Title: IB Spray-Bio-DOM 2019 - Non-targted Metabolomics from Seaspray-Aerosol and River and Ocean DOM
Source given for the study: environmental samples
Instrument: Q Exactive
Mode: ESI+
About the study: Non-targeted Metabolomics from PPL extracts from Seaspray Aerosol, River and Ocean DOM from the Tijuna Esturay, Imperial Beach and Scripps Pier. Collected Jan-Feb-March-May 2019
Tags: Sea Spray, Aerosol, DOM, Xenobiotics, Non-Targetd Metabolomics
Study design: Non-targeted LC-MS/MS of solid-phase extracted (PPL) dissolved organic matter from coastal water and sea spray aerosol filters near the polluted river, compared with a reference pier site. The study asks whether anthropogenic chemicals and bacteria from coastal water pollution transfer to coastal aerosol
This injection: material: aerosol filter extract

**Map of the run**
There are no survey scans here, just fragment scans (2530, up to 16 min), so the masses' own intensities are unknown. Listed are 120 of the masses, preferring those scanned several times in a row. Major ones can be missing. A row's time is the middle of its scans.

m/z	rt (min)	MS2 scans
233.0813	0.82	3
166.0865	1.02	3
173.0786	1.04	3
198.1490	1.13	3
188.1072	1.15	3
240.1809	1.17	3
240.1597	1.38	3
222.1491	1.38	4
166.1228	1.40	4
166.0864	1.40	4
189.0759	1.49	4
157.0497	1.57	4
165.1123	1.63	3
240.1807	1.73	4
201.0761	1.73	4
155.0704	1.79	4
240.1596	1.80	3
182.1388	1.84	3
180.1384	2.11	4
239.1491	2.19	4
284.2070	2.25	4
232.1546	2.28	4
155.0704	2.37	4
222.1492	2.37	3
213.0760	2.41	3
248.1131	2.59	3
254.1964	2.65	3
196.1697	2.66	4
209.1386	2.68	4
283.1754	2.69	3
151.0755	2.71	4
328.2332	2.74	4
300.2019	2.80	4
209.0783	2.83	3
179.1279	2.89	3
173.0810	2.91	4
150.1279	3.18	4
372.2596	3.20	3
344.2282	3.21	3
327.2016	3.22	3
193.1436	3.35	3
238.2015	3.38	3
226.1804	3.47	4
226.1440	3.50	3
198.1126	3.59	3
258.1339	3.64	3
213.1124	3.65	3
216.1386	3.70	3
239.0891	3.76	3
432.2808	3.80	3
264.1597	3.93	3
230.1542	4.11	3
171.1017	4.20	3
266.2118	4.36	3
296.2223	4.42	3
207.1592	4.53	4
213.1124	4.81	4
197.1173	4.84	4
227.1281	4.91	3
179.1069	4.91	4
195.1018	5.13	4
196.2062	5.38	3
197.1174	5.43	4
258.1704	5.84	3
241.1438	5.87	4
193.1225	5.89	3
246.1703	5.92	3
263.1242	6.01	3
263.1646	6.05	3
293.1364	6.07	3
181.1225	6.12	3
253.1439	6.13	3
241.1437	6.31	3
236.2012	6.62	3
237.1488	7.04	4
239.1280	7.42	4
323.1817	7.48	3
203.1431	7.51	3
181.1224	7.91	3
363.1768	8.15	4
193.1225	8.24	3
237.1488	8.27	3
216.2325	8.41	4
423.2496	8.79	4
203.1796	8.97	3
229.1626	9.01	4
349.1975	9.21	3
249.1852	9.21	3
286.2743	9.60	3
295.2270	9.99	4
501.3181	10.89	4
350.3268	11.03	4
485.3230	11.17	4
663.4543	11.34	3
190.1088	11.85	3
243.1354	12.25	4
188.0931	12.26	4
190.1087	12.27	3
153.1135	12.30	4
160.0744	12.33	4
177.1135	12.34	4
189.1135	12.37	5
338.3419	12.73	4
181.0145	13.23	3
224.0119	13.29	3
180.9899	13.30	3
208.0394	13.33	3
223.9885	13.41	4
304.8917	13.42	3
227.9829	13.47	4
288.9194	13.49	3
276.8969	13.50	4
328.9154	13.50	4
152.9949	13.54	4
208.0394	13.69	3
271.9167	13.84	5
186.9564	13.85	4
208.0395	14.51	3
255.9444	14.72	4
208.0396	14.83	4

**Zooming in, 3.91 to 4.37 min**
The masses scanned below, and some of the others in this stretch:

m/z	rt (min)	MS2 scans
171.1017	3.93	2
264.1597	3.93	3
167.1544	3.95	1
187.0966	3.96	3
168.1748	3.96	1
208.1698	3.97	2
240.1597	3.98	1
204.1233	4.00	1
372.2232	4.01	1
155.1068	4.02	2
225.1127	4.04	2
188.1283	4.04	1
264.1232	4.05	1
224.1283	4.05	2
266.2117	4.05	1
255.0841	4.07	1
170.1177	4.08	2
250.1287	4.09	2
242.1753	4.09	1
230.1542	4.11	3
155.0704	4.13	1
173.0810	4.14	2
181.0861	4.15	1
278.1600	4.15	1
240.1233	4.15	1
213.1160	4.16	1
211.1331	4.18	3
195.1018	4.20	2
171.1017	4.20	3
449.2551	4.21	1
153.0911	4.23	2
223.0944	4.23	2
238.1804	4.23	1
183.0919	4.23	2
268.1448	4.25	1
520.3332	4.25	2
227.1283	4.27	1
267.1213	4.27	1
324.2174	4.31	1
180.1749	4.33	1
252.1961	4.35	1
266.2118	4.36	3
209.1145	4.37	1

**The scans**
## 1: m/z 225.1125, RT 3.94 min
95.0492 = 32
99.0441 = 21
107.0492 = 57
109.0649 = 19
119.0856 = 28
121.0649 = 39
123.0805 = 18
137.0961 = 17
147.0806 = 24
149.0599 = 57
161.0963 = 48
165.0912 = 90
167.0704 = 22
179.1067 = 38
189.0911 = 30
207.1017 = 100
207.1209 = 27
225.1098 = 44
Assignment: Ion formula C12H17O4+; adduct and structure open.
Peak formulas, by exact mass: m/z 95.0492 C6H7O+ loss of C6H10O3; m/z 99.0441 C5H7O2+ loss of C7H10O2; m/z 107.0492 C7H7O+ loss of C5H10O3; m/z 109.0649 C7H9O+ loss of C5H8O3; m/z 119.0856 C9H11+ loss of C3H6O4; m/z 121.0649 C8H9O+ loss of C4H8O3; m/z 137.0961 C9H13O+ loss of C3H4O3; m/z 147.0806 C10H11O+ loss of C2H6O3; m/z 149.0599 C9H9O2+ loss of C3H8O2; m/z 161.0963 C11H13O+ loss of CH2O2 + H2O; m/z 165.0912 C10H13O2+ loss of C2H4O2; m/z 167.0704 C9H11O3+ loss of C3H6O; m/z 179.1067 C11H15O2+ loss of CH2O2; m/z 189.0911 C12H13O2+ loss of 2 H2O; m/z 207.1017 C12H15O3+ loss of H2O; m/z 225.1098 C12H17O4+ (precursor)

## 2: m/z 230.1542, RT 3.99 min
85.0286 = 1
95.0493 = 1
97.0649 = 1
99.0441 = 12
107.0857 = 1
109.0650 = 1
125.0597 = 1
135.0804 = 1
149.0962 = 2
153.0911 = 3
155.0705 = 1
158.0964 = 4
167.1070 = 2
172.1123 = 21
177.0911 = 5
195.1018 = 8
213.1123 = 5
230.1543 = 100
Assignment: Ion formula probably C15H20NO+.

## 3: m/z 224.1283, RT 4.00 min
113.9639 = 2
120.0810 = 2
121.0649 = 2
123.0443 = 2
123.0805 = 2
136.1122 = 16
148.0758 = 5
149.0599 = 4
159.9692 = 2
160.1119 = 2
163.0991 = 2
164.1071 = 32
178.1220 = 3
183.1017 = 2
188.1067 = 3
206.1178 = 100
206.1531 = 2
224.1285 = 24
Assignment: Ion formula C12H18NO3+; adduct and structure open.
Peak formulas, by exact mass: m/z 136.1122 C9H14N+ loss of C3H4O3; m/z 148.0758 C9H10NO+ loss of C3H8O2; m/z 164.1071 C10H14NO+ loss of C2H4O2; m/z 206.1178 C12H16NO2+ loss of H2O; m/z 224.1285 C12H18NO3+ (precursor)

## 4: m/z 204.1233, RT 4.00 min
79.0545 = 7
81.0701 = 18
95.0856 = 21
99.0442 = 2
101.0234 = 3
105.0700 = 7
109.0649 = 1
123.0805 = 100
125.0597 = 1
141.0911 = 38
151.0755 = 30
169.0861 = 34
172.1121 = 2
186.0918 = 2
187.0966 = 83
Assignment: Ion formula C9H18NO4+; adduct and structure open.
Peak formulas, by exact mass: m/z 79.0545 C6H7+; m/z 81.0701 C6H9+ loss of C3H9NO4; m/z 95.0856 C7H11+ loss of C2H7NO4; m/z 105.0700 C8H9+; m/z 141.0911 C8H13O2+ loss of CH5NO2; m/z 151.0755 C9H11O2+ loss of 2 H2O + NH3; m/z 169.0861 C9H13O3+ loss of H2O + NH3; m/z 187.0966 C9H15O4+ loss of NH3

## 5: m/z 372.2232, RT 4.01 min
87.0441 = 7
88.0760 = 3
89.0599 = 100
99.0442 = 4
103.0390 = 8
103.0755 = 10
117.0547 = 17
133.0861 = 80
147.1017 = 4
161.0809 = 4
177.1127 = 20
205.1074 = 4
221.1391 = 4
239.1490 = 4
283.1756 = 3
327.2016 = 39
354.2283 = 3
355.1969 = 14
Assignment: C15H34NO9+; most likely C15H30O9 as [M+NH4]+. No structure assigned. Class: Carboxylic acids and derivatives.
Ranked candidates for C15H30O9 [M+NH4]+: O=C(O)CCOCCOCCOCCOCCOCCOCCO 43%; COC(=O)COCCOCCOCCOCCOCCOCCO 9%; not listed 48%
Peak formulas, by exact mass: m/z 87.0441 C4H7O2+; m/z 89.0599 C4H9O2+; m/z 99.0442 C5H7O2+; m/z 103.0390 C4H7O3+; m/z 103.0755 C5H11O2+; m/z 117.0547 C5H9O3+; m/z 177.1127 C8H17O4+ loss of C7H17NO5; m/z 327.2016 C14H31O8+ loss of CH3NO; m/z 355.1969 C15H31O9+ loss of NH3

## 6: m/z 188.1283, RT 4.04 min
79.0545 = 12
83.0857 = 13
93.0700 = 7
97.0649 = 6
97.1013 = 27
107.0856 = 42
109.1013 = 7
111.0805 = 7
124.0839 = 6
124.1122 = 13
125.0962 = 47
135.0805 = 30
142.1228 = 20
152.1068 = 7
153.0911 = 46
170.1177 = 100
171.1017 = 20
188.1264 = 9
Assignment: Tentatively 9-amino-9-oxononanoic acid, NC(=O)CCCCCCCC(=O)O (C9H17NO3, [M+H]+). Class: Fatty Acyls.
Ranked candidates for C9H17NO3 [M+H]+: 9-amino-9-oxononanoic acid, NC(=O)CCCCCCCC(=O)O 53%; 8-amino-7-oxononanoic acid, CC(N)C(=O)CCCCCC(=O)O 7%; 8-amino-2-methyl-8-oxooctanoic acid, CC(CCCCCC(N)=O)C(=O)O 5%; not listed 35%
Peak formulas, by exact mass: m/z 79.0545 C6H7+; m/z 83.0857 C6H11+ loss of C3H7NO3; m/z 93.0700 C7H9+; m/z 97.0649 C6H9O+ loss of C3H9NO2; m/z 97.1013 C7H13+ loss of C2H5NO3; m/z 107.0856 C8H11+; m/z 109.1013 C8H13+ loss of CH5NO3; m/z 111.0805 C7H11O+ loss of C2H7NO2; m/z 124.1122 C8H14N+ loss of CH2O2 + H2O; m/z 125.0962 C8H13O+ loss of CH5NO2; m/z 135.0805 C9H11O+ loss of 2 H2O + NH3; m/z 142.1228 C8H16NO+ loss of CH2O2; m/z 152.1068 C9H14NO+ loss of 2 H2O; m/z 153.0911 C9H13O2+ loss of H2O + NH3; m/z 170.1177 C9H16NO2+ loss of H2O; m/z 171.1017 C9H15O3+ loss of NH3; m/z 188.1264 C9H18NO3+ (precursor)

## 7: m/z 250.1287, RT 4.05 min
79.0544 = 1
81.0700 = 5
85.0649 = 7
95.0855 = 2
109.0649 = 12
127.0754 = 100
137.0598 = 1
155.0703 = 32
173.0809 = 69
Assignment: C10H20NO6+; most likely C10H16O6 as [M+NH4]+. No structure assigned. Class: Carboxylic acids and derivatives.
Ranked candidates for C10H16O6 [M+NH4]+: 4-acetyloxyoctanedioic acid, CC(=O)OC(CCCC(=O)O)CCC(=O)O 10%; not listed 90%
Peak formulas, by exact mass: m/z 81.0700 C6H9+ loss of C4H11NO6; m/z 85.0649 C5H9O+ loss of C5H11NO5; m/z 109.0649 C7H9O+; m/z 127.0754 C7H11O2+ loss of C3H9NO4; m/z 155.0703 C8H11O3+; m/z 173.0809 C8H13O4+ loss of C2H7NO2

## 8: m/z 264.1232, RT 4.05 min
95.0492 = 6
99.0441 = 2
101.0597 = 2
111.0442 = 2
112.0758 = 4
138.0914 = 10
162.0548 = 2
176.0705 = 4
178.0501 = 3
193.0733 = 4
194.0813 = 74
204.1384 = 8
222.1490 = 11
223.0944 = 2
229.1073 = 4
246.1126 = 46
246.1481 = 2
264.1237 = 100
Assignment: C14H18NO4+; most likely C14H17NO4 as [M+H]+. No structure assigned.
Ranked candidates for C14H17NO4 [M+H]+: N-(7-acetyl-2,3-dihydro-1,4-benzodioxin-6-yl)butanamide, CCCC(=O)Nc1cc2c(cc1C(C)=O)OCCO2 10%; not listed 90%
Peak formulas, by exact mass: m/z 95.0492 C6H7O+ loss of C8H11NO3; m/z 112.0758 C6H10NO+ loss of C8H8O3; m/z 138.0914 C8H12NO+ loss of C6H6O3; m/z 176.0705 C10H10NO2+ loss of C4H8O2; m/z 178.0501 C9H8NO3+ loss of C5H10O; m/z 194.0813 C10H12NO3+ loss of C4H6O; m/z 246.1126 C14H16NO3+ loss of H2O; m/z 264.1237 C14H18NO4+ (precursor)

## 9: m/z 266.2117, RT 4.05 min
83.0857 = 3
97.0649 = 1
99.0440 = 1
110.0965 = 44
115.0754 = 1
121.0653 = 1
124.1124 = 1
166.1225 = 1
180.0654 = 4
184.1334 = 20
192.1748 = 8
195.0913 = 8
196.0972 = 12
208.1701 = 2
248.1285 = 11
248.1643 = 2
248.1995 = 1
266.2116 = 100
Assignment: Ion formula C16H28NO2+; adduct and structure open. Class: Carboxylic acids and derivatives.
Peak formulas, by exact mass: m/z 83.0857 C6H11+ loss of C10H17NO2; m/z 110.0965 C7H12N+ loss of C9H16O2; m/z 184.1334 C10H18NO2+ loss of C6H10; m/z 192.1748 C13H22N+ loss of C3H6O2; m/z 266.2116 C16H28NO2+ (precursor)

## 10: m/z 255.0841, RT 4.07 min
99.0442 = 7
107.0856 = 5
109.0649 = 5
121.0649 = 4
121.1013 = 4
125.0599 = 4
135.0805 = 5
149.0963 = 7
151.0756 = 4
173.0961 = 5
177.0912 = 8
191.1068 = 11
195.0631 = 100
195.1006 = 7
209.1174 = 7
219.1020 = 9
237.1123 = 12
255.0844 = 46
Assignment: Elutes with scan 7, and the two masses fit one molecule, C10H16O6, as [M+NH4]+ there and [M+Na]+ here. The ion is then C10H16NaO6+.
Peak formulas, by exact mass: m/z 99.0442 C5H7O2+ loss of C5H9NaO4; m/z 107.0856 C8H11+ loss of C2H5NaO6; m/z 109.0649 C7H9O+ loss of C3H7NaO5; m/z 135.0805 C9H11O+; m/z 151.0756 C9H11O2+; m/z 195.0631 C8H12NaO4+ loss of C2H4O2; m/z 255.0844 C10H16NaO6+ (precursor)

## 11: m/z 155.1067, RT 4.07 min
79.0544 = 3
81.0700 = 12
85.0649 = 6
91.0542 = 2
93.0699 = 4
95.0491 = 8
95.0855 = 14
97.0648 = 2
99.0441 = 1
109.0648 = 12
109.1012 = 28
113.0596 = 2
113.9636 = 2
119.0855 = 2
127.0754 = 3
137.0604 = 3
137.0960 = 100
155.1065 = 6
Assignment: Ion formula C9H15O2+; adduct and structure open.
Peak formulas, by exact mass: m/z 81.0700 C6H9+ loss of C3H6O2; m/z 85.0649 C5H9O+ loss of C4H6O; m/z 95.0491 C6H7O+ loss of C3H8O; m/z 95.0855 C7H11+ loss of C2H4O2; m/z 109.0648 C7H9O+ loss of C2H6O; m/z 109.1012 C8H13+ loss of CH2O2; m/z 137.0960 C9H13O+ loss of H2O; m/z 155.1065 C9H15O2+ (precursor)

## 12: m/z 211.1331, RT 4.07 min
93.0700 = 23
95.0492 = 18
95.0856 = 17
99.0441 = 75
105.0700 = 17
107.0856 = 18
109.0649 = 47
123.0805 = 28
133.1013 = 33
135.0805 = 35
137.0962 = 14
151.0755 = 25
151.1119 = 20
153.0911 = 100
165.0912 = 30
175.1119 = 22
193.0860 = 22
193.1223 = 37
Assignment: Ion formula C12H19O3+; adduct and structure open.
Peak formulas, by exact mass: m/z 93.0700 C7H9+ loss of C5H10O3; m/z 95.0492 C6H7O+ loss of C6H12O2; m/z 95.0856 C7H11+ loss of C5H8O3; m/z 99.0441 C5H7O2+ loss of C7H12O; m/z 105.0700 C8H9+ loss of C4H10O3; m/z 107.0856 C8H11+ loss of C4H8O3; m/z 109.0649 C7H9O+ loss of C5H10O2; m/z 135.0805 C9H11O+ loss of C3H8O2; m/z 137.0962 C9H13O+ loss of C3H6O2; m/z 151.0755 C9H11O2+ loss of C3H8O; m/z 151.1119 C10H15O+ loss of C2H4O2; m/z 153.0911 C9H13O2+ loss of C3H6O; m/z 165.0912 C10H13O2+ loss of C2H6O; m/z 175.1119 C12H15O+ loss of 2 H2O; m/z 193.1223 C12H17O2+ loss of H2O

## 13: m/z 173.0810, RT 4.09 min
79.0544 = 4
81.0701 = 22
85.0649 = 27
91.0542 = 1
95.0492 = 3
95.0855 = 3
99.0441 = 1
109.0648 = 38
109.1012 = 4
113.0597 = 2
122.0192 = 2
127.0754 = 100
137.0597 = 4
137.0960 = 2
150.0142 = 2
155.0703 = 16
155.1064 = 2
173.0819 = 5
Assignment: Ion formula C8H13O4+; adduct and structure open.
Peak formulas, by exact mass: m/z 81.0701 C6H9+ loss of C2H4O4; m/z 85.0649 C5H9O+ loss of C3H4O3; m/z 109.0648 C7H9O+ loss of CH2O2 + H2O; m/z 127.0754 C7H11O2+ loss of CH2O2; m/z 137.0597 C8H9O2+ loss of 2 H2O; m/z 155.0703 C8H11O3+ loss of H2O; m/z 173.0819 C8H13O4+ (precursor)

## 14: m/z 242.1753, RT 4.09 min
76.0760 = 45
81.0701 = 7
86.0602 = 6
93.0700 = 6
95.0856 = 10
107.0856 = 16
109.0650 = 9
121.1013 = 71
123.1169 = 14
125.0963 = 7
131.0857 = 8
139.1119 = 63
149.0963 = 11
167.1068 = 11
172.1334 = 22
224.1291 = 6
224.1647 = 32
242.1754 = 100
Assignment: Ion formula probably C13H24NO3+.
Peak formulas, by exact mass: m/z 76.0760 C3H10NO+ loss of C10H14O2; m/z 81.0701 C6H9+ loss of C7H15NO3; m/z 86.0602 C4H8NO+ loss of C9H16O2; m/z 93.0700 C7H9+ loss of C6H15NO3; m/z 95.0856 C7H11+ loss of C6H13NO3; m/z 107.0856 C8H11+ loss of C5H13NO3; m/z 109.0650 C7H9O+ loss of C6H15NO2; m/z 123.1169 C9H15+ loss of C4H9NO3; m/z 125.0963 C8H13O+ loss of C5H11NO2; m/z 131.0857 C10H11+; m/z 139.1119 C9H15O+ loss of C4H9NO2; m/z 149.0963 C10H13O+; m/z 167.1068 C10H15O2+ loss of C3H9NO; m/z 172.1334 C9H18NO2+ loss of C4H6O; m/z 224.1647 C13H22NO2+ loss of H2O; m/z 242.1754 C13H24NO3+ (precursor)

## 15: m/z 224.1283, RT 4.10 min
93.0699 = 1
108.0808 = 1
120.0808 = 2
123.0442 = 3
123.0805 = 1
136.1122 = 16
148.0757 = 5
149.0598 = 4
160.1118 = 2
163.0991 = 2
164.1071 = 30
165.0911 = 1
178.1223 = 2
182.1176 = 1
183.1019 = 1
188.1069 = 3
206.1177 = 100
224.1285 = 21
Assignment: Ion formula C12H18NO3+; adduct and structure open.
Peak formulas, by exact mass: m/z 136.1122 C9H14N+ loss of C3H4O3; m/z 148.0757 C9H10NO+ loss of C3H8O2; m/z 164.1071 C10H14NO+ loss of C2H4O2; m/z 206.1177 C12H16NO2+ loss of H2O; m/z 224.1285 C12H18NO3+ (precursor)

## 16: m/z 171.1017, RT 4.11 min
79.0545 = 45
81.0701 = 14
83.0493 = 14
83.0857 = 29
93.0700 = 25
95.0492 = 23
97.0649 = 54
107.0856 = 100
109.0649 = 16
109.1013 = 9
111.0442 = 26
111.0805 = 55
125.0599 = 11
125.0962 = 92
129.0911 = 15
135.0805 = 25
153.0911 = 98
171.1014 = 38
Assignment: Ion formula C9H15O3+; adduct and structure open.
Peak formulas, by exact mass: m/z 79.0545 C6H7+ loss of C3H8O3; m/z 81.0701 C6H9+ loss of C3H6O3; m/z 83.0493 C5H7O+ loss of C4H8O2; m/z 83.0857 C6H11+ loss of C3H4O3; m/z 93.0700 C7H9+ loss of C2H6O3; m/z 95.0492 C6H7O+ loss of C3H8O2; m/z 97.0649 C6H9O+ loss of C3H6O2; m/z 107.0856 C8H11+ loss of CH2O2 + H2O; m/z 109.0649 C7H9O+ loss of C2H6O2; m/z 109.1013 C8H13+ loss of CH2O3; m/z 111.0442 C6H7O2+ loss of C3H8O; m/z 111.0805 C7H11O+ loss of C2H4O2; m/z 125.0599 C7H9O2+ loss of C2H6O; m/z 125.0962 C8H13O+ loss of CH2O2; m/z 129.0911 C7H13O2+ loss of C2H2O; m/z 135.0805 C9H11O+ loss of 2 H2O; m/z 153.0911 C9H13O2+ loss of H2O; m/z 171.1014 C9H15O3+ (precursor)

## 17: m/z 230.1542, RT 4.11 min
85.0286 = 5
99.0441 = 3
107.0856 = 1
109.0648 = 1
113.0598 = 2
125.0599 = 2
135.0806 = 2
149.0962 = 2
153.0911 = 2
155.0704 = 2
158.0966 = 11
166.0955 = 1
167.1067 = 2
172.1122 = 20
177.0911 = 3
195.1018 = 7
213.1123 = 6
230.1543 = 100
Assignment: Ion formula probably C15H20NO+.
Peak formulas, by exact mass: m/z 107.0856 C8H11+ loss of C7H9NO; m/z 109.0648 C7H9O+ loss of C8H11N; m/z 135.0806 C9H11O+ loss of C6H9N; m/z 149.0962 C10H13O+ loss of C5H7N; m/z 158.0966 C11H12N+ loss of C4H8O; m/z 172.1122 C12H14N+ loss of C3H6O; m/z 230.1543 C15H20NO+ (precursor)

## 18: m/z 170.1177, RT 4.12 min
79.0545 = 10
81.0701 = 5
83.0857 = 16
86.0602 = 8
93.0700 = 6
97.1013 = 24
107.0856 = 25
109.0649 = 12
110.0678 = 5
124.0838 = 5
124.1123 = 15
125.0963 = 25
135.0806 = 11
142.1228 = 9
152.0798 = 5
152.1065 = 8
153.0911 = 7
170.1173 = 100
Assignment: Appears at about the same time as scan 6, and together they fit one molecule, C9H17NO3, as [M+H]+ there and [M+H-H2O]+ here. So this ion is probably C9H16NO2+.
Ranked candidates for C9H17NO3 [M+H-H2O]+: 9-amino-9-oxononanoic acid, NC(=O)CCCCCCCC(=O)O 10%; not listed 90%
Peak formulas, by exact mass: m/z 79.0545 C6H7+ loss of C3H9NO2; m/z 81.0701 C6H9+ loss of C3H7NO2; m/z 83.0857 C6H11+ loss of C3H5NO2; m/z 86.0602 C4H8NO+ loss of C5H8O; m/z 93.0700 C7H9+ loss of C2H7NO2; m/z 97.1013 C7H13+ loss of C2H3NO2; m/z 107.0856 C8H11+ loss of CH5NO2; m/z 109.0649 C7H9O+ loss of C2H7NO; m/z 124.1123 C8H14N+ loss of CH2O2; m/z 125.0963 C8H13O+ loss of CH3NO; m/z 135.0806 C9H11O+ loss of H2O + NH3; m/z 142.1228 C8H16NO+ loss of CO; m/z 152.1065 C9H14NO+ loss of H2O; m/z 153.0911 C9H13O2+ loss of NH3; m/z 170.1173 C9H16NO2+ (precursor)

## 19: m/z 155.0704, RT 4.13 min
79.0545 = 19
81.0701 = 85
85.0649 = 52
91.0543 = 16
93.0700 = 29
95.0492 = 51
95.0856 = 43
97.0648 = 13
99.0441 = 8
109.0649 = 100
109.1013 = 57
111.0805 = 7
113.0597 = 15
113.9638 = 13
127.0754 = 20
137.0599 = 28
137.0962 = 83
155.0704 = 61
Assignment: Ion formula C8H11O3+; adduct and structure open.
Peak formulas, by exact mass: m/z 79.0545 C6H7+ loss of C2H4O3; m/z 81.0701 C6H9+ loss of C2H2O3; m/z 85.0649 C5H9O+ loss of C3H2O2; m/z 91.0543 C7H7+ loss of CH2O2 + H2O; m/z 93.0700 C7H9+ loss of CH2O3; m/z 95.0492 C6H7O+ loss of C2H4O2; m/z 97.0648 C6H9O+ loss of C2H2O2; m/z 99.0441 C5H7O2+ loss of C3H4O; m/z 109.0649 C7H9O+ loss of CH2O2; m/z 111.0805 C7H11O+ loss of CO2; m/z 113.0597 C6H9O2+ loss of C2H2O; m/z 127.0754 C7H11O2+ loss of CO; m/z 137.0599 C8H9O2+ loss of H2O; m/z 155.0704 C8H11O3+ (precursor)

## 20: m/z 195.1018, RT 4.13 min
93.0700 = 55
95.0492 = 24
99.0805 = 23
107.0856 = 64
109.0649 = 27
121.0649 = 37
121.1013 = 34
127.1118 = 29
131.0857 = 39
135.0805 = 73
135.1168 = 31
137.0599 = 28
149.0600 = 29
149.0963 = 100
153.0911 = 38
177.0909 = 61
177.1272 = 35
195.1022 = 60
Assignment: Ion formula C11H15O3+; adduct and structure open.
Peak formulas, by exact mass: m/z 93.0700 C7H9+ loss of C4H6O3; m/z 95.0492 C6H7O+ loss of C5H8O2; m/z 99.0805 C6H11O+ loss of C5H4O2; m/z 107.0856 C8H11+ loss of C3H4O3; m/z 109.0649 C7H9O+ loss of C4H6O2; m/z 121.0649 C8H9O+ loss of C3H6O2; m/z 131.0857 C10H11+ loss of CH2O2 + H2O; m/z 135.0805 C9H11O+ loss of C2H4O2; m/z 137.0599 C8H9O2+ loss of C3H6O; m/z 149.0600 C9H9O2+ loss of C2H6O; m/z 149.0963 C10H13O+ loss of CH2O2; m/z 153.0911 C9H13O2+ loss of C2H2O; m/z 177.0909 C11H13O2+ loss of H2O; m/z 195.1022 C11H15O3+ (precursor)

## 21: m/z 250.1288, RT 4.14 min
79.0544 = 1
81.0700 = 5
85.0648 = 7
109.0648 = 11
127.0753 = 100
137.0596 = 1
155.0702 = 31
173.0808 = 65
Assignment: C10H20NO6+; most likely C10H16O6 as [M+NH4]+. No structure assigned. Class: Carboxylic acids and derivatives.
Ranked candidates for C10H16O6 [M+NH4]+: 4-acetyloxyoctanedioic acid, CC(=O)OC(CCCC(=O)O)CCC(=O)O 10%; not listed 90%
Peak formulas, by exact mass: m/z 81.0700 C6H9+ loss of C4H11NO6; m/z 85.0648 C5H9O+ loss of C5H11NO5; m/z 109.0648 C7H9O+; m/z 127.0753 C7H11O2+ loss of C3H9NO4; m/z 155.0702 C8H11O3+; m/z 173.0808 C8H13O4+ loss of C2H7NO2

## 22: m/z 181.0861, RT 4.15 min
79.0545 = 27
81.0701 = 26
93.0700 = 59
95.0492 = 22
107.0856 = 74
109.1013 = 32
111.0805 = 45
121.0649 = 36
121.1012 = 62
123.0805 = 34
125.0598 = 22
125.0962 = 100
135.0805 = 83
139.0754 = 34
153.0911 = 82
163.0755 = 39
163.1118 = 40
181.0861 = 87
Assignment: Level 3: related to the [M+H]+ ion of 2-(hydroxymethyl)benzoic acid, O=C(O)c1ccccc1CO, with +C2H4 (+28.0313 Da). 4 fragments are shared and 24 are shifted. Ion C10H13O3+, neutral C10H12O3. The link is tentative.
Peak formulas, by exact mass: m/z 79.0545 C6H7+ loss of C4H6O3; m/z 81.0701 C6H9+ loss of C4H4O3; m/z 93.0700 C7H9+ loss of C3H4O3; m/z 95.0492 C6H7O+ loss of C4H6O2; m/z 107.0856 C8H11+ loss of C2H2O3; m/z 109.1013 C8H13+ loss of C2O3; m/z 111.0805 C7H11O+ loss of C3H2O2; m/z 121.0649 C8H9O+ loss of C2H4O2; m/z 125.0598 C7H9O2+ loss of C3H4O; m/z 125.0962 C8H13O+ loss of C2O2; m/z 135.0805 C9H11O+ loss of CH2O2; m/z 139.0754 C8H11O2+ loss of C2H2O; m/z 153.0911 C9H13O2+ loss of CO; m/z 163.0755 C10H11O2+ loss of H2O; m/z 181.0861 C10H13O3+ (precursor)

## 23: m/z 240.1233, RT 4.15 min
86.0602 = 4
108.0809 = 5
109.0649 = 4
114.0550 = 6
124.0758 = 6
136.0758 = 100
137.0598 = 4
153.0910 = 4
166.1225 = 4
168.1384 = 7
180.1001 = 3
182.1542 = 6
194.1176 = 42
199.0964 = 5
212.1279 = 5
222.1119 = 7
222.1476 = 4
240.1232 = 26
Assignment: C12H18NO4+; most likely C12H17NO4 as [M+H]+. No structure assigned.
Peak formulas, by exact mass: m/z 108.0809 C7H10N+ loss of C5H8O4; m/z 109.0649 C7H9O+ loss of C5H9NO3; m/z 114.0550 C5H8NO2+ loss of C7H10O2; m/z 124.0758 C7H10NO+ loss of C5H8O3; m/z 136.0758 C8H10NO+ loss of C4H8O3; m/z 168.1384 C10H18NO+ loss of C2O3; m/z 194.1176 C11H16NO2+ loss of CH2O2; m/z 199.0964 C10H15O4+ loss of C2H3N; m/z 212.1279 C11H18NO3+ loss of CO; m/z 222.1119 C12H16NO3+ loss of H2O; m/z 240.1232 C12H18NO4+ (precursor)

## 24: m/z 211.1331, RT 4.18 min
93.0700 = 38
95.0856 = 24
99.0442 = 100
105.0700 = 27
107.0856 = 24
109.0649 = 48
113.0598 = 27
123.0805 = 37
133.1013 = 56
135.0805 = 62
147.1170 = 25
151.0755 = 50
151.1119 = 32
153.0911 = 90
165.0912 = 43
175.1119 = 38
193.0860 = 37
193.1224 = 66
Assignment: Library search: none. No formula scored well. Precursor loses H2O to 193.1224, 2 H2O to 175.1119, C2H6O to 165.0912, C2H4O2 to 151.1119. Fragments with one fitting formula: 165.0912 C10H13O2+, 153.0911 C9H13O2+, 151.1119 C10H15O+, 151.0755 C9H11O2+, 147.1170 C11H15+, 135.0805 C9H11O+, 113.0598 C6H9O2+, 109.0649 C7H9O+, 107.0856 C8H11+, 105.0700 C8H9+, 99.0442 C5H7O2+, 95.0856 C7H11+, 93.0700 C7H9+.

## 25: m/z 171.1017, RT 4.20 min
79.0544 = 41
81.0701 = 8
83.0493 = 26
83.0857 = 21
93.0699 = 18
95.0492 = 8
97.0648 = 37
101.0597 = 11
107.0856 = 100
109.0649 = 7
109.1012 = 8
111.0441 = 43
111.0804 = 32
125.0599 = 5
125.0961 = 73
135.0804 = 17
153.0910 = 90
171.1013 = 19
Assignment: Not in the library, but it fragments like Geranic acid (CC(C)=CCCC(C)=CC(=O)O) offset by +1.9793 = +O -CH2. 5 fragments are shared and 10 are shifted. Formula C9H14O3, [M+H]+. The scaffold is a hypothesis.
Peak formulas, by exact mass: m/z 79.0544 C6H7+ loss of C3H8O3; m/z 81.0701 C6H9+ loss of C3H6O3; m/z 83.0493 C5H7O+ loss of C4H8O2; m/z 83.0857 C6H11+ loss of C3H4O3; m/z 93.0699 C7H9+ loss of C2H6O3; m/z 95.0492 C6H7O+ loss of C3H8O2; m/z 97.0648 C6H9O+ loss of C3H6O2; m/z 107.0856 C8H11+ loss of CH2O2 + H2O; m/z 109.0649 C7H9O+ loss of C2H6O2; m/z 109.1012 C8H13+ loss of CH2O3; m/z 111.0441 C6H7O2+ loss of C3H8O; m/z 111.0804 C7H11O+ loss of C2H4O2; m/z 125.0599 C7H9O2+ loss of C2H6O; m/z 125.0961 C8H13O+ loss of CH2O2; m/z 135.0804 C9H11O+ loss of 2 H2O; m/z 153.0910 C9H13O2+ loss of H2O; m/z 171.1013 C9H15O3+ (precursor)

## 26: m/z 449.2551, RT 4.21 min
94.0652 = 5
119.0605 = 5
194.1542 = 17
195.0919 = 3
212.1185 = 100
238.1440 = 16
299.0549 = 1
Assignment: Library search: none. Candidate ion formulas, none certain: C26H33N4O3+, score 0.74. Top candidate: [M+H]+ of C26H32N4O3. Assuming C26H33N4O3+: fragments: 238.1440 C13H20NO3+, 212.1185 C13H14N3+, 194.1542 C12H20NO+, 119.0605 C7H7N2+, 94.0652 C6H8N+.

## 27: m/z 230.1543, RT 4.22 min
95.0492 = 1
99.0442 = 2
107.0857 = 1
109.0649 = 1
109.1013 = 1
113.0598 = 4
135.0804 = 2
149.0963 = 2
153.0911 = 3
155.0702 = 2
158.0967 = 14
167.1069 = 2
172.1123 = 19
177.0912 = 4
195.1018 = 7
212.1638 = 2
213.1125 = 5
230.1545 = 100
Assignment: Ion formula probably C15H20NO+.
Peak formulas, by exact mass: m/z 95.0492 C6H7O+ loss of C9H13N; m/z 107.0857 C8H11+ loss of C7H9NO; m/z 109.0649 C7H9O+ loss of C8H11N; m/z 109.1013 C8H13+ loss of C7H7NO; m/z 135.0804 C9H11O+ loss of C6H9N; m/z 149.0963 C10H13O+ loss of C5H7N; m/z 158.0967 C11H12N+ loss of C4H8O; m/z 172.1123 C12H14N+ loss of C3H6O; m/z 230.1545 C15H20NO+ (precursor)

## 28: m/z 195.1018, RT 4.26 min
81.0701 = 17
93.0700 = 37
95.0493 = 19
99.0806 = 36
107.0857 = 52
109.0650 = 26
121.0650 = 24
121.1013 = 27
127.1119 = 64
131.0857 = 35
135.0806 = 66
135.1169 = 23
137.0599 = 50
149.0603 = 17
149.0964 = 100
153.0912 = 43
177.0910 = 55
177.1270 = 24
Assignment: Ion formula C11H15O3+; adduct and structure open.
Peak formulas, by exact mass: m/z 81.0701 C6H9+ loss of C5H6O3; m/z 93.0700 C7H9+ loss of C4H6O3; m/z 95.0493 C6H7O+ loss of C5H8O2; m/z 99.0806 C6H11O+ loss of C5H4O2; m/z 107.0857 C8H11+ loss of C3H4O3; m/z 109.0650 C7H9O+ loss of C4H6O2; m/z 121.0650 C8H9O+ loss of C3H6O2; m/z 131.0857 C10H11+ loss of CH2O2 + H2O; m/z 135.0806 C9H11O+ loss of C2H4O2; m/z 137.0599 C8H9O2+ loss of C3H6O; m/z 149.0603 C9H9O2+ loss of C2H6O; m/z 149.0964 C10H13O+ loss of CH2O2; m/z 153.0912 C9H13O2+ loss of C2H2O; m/z 177.0910 C11H13O2+ loss of H2O

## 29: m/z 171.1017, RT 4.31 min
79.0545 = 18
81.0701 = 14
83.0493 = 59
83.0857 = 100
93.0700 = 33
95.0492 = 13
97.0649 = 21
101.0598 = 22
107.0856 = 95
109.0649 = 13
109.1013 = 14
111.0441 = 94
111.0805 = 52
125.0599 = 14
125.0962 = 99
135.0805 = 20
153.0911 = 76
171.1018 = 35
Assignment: C9H15O3+; most likely C9H14O3 as [M+H]+. No structure assigned.
Ranked candidates for C9H14O3 [M+H]+: 4-hydroxybut-2-enyl 2-methylbut-2-enoate, CC=C(C)C(=O)OCC=CCO 16%; 3-Hexenyl pyruvate, CCC=CCCOC(=O)C(C)=O 5%; not listed 79%
Peak formulas, by exact mass: m/z 79.0545 C6H7+ loss of C3H8O3; m/z 81.0701 C6H9+ loss of C3H6O3; m/z 83.0493 C5H7O+ loss of C4H8O2; m/z 83.0857 C6H11+ loss of C3H4O3; m/z 93.0700 C7H9+ loss of C2H6O3; m/z 95.0492 C6H7O+ loss of C3H8O2; m/z 97.0649 C6H9O+ loss of C3H6O2; m/z 101.0598 C5H9O2+ loss of C4H6O; m/z 107.0856 C8H11+ loss of CH2O2 + H2O; m/z 109.0649 C7H9O+ loss of C2H6O2; m/z 109.1013 C8H13+ loss of CH2O3; m/z 111.0441 C6H7O2+ loss of C3H8O; m/z 111.0805 C7H11O+ loss of C2H4O2; m/z 125.0599 C7H9O2+ loss of C2H6O; m/z 125.0962 C8H13O+ loss of CH2O2; m/z 135.0805 C9H11O+ loss of 2 H2O; m/z 153.0911 C9H13O2+ loss of H2O; m/z 171.1018 C9H15O3+ (precursor)

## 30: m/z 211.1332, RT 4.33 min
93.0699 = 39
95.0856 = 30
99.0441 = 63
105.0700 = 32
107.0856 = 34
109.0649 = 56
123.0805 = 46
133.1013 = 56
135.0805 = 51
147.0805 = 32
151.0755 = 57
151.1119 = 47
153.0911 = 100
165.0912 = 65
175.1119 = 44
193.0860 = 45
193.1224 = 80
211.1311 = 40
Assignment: Ion formula C12H19O3+; adduct and structure open.
Peak formulas, by exact mass: m/z 93.0699 C7H9+ loss of C5H10O3; m/z 95.0856 C7H11+ loss of C5H8O3; m/z 99.0441 C5H7O2+ loss of C7H12O; m/z 105.0700 C8H9+ loss of C4H10O3; m/z 107.0856 C8H11+ loss of C4H8O3; m/z 109.0649 C7H9O+ loss of C5H10O2; m/z 135.0805 C9H11O+ loss of C3H8O2; m/z 147.0805 C10H11O+; m/z 151.0755 C9H11O2+ loss of C3H8O; m/z 151.1119 C10H15O+ loss of C2H4O2; m/z 153.0911 C9H13O2+ loss of C3H6O; m/z 165.0912 C10H13O2+ loss of C2H6O; m/z 175.1119 C12H15O+ loss of 2 H2O; m/z 193.1224 C12H17O2+ loss of H2O; m/z 211.1311 C12H19O3+ (precursor)

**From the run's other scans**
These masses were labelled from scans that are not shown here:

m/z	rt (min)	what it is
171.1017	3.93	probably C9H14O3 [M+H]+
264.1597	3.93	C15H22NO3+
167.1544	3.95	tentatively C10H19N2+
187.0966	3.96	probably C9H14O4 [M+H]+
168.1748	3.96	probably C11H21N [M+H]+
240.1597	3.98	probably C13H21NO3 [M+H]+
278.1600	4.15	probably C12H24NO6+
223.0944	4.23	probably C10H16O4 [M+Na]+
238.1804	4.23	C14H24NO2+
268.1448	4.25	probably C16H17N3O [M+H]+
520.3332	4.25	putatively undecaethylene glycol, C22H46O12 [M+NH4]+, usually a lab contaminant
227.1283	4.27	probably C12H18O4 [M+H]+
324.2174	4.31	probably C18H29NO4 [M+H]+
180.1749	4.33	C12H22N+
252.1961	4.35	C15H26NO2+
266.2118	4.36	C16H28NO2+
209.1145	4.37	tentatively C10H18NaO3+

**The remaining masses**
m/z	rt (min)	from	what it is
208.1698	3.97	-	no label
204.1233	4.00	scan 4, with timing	probably [M+NH4]+ of the molecule that gives 187.0966 (C9H14O4)
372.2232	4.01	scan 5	probably C15H30O9 [M+NH4]+
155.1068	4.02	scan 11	C9H15O2+
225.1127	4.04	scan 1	C12H17O4+
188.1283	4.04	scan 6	tentatively 9-amino-9-oxononanoic acid, C9H17NO3 [M+H]+
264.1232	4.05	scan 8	probably C14H17NO4 [M+H]+
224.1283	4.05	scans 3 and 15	C12H18NO3+
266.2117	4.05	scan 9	C16H28NO2+
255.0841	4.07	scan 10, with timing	probably [M+Na]+ of the molecule that gives 250.1287 (C10H16O6)
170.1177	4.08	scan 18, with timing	probably [M+H-H2O]+ of the molecule that gives 188.1283 (tentatively 9-amino-9-oxononanoic acid)
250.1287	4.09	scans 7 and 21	probably C10H16O6 [M+NH4]+
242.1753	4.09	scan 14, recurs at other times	tentatively C13H24NO3+ (perhaps background, or a peak's tail)
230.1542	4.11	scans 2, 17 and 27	tentatively C15H20NO+
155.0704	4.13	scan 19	C8H11O3+
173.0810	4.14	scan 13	C8H13O4+
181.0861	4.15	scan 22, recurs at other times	probably C10H12O3 [M+H]+ (perhaps background, or a peak's tail)
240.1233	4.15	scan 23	probably C12H17NO4 [M+H]+
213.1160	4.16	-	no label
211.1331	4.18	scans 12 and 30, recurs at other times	C12H19O3+ (perhaps background, or a peak's tail)
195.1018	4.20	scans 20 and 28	C11H15O3+
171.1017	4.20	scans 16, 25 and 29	probably C9H14O3 [M+H]+
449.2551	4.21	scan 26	no label
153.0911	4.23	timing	probably [M+H-H2O]+ of the molecule that gives 171.1017 (C9H14O3)
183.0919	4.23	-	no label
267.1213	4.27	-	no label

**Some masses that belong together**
- At 3.96 min, 2 masses probably come from one molecule, C9H14O4: 187.0966 [M+H]+ and 204.1233 [M+NH4]+.
- At 4.04 min, 2 masses probably come from one molecule, tentatively 9-amino-9-oxononanoic acid (C9H17NO3): 188.1283 [M+H]+ and 170.1177 [M+H-H2O]+.
- At 4.09 min, 2 masses probably come from one molecule, C10H16O6: 250.1287 [M+NH4]+ and 255.0841 [M+Na]+.
- At 4.20 min, 2 masses probably come from one molecule, C9H14O3: 171.1017 [M+H]+ and 153.0911 [M+H-H2O]+.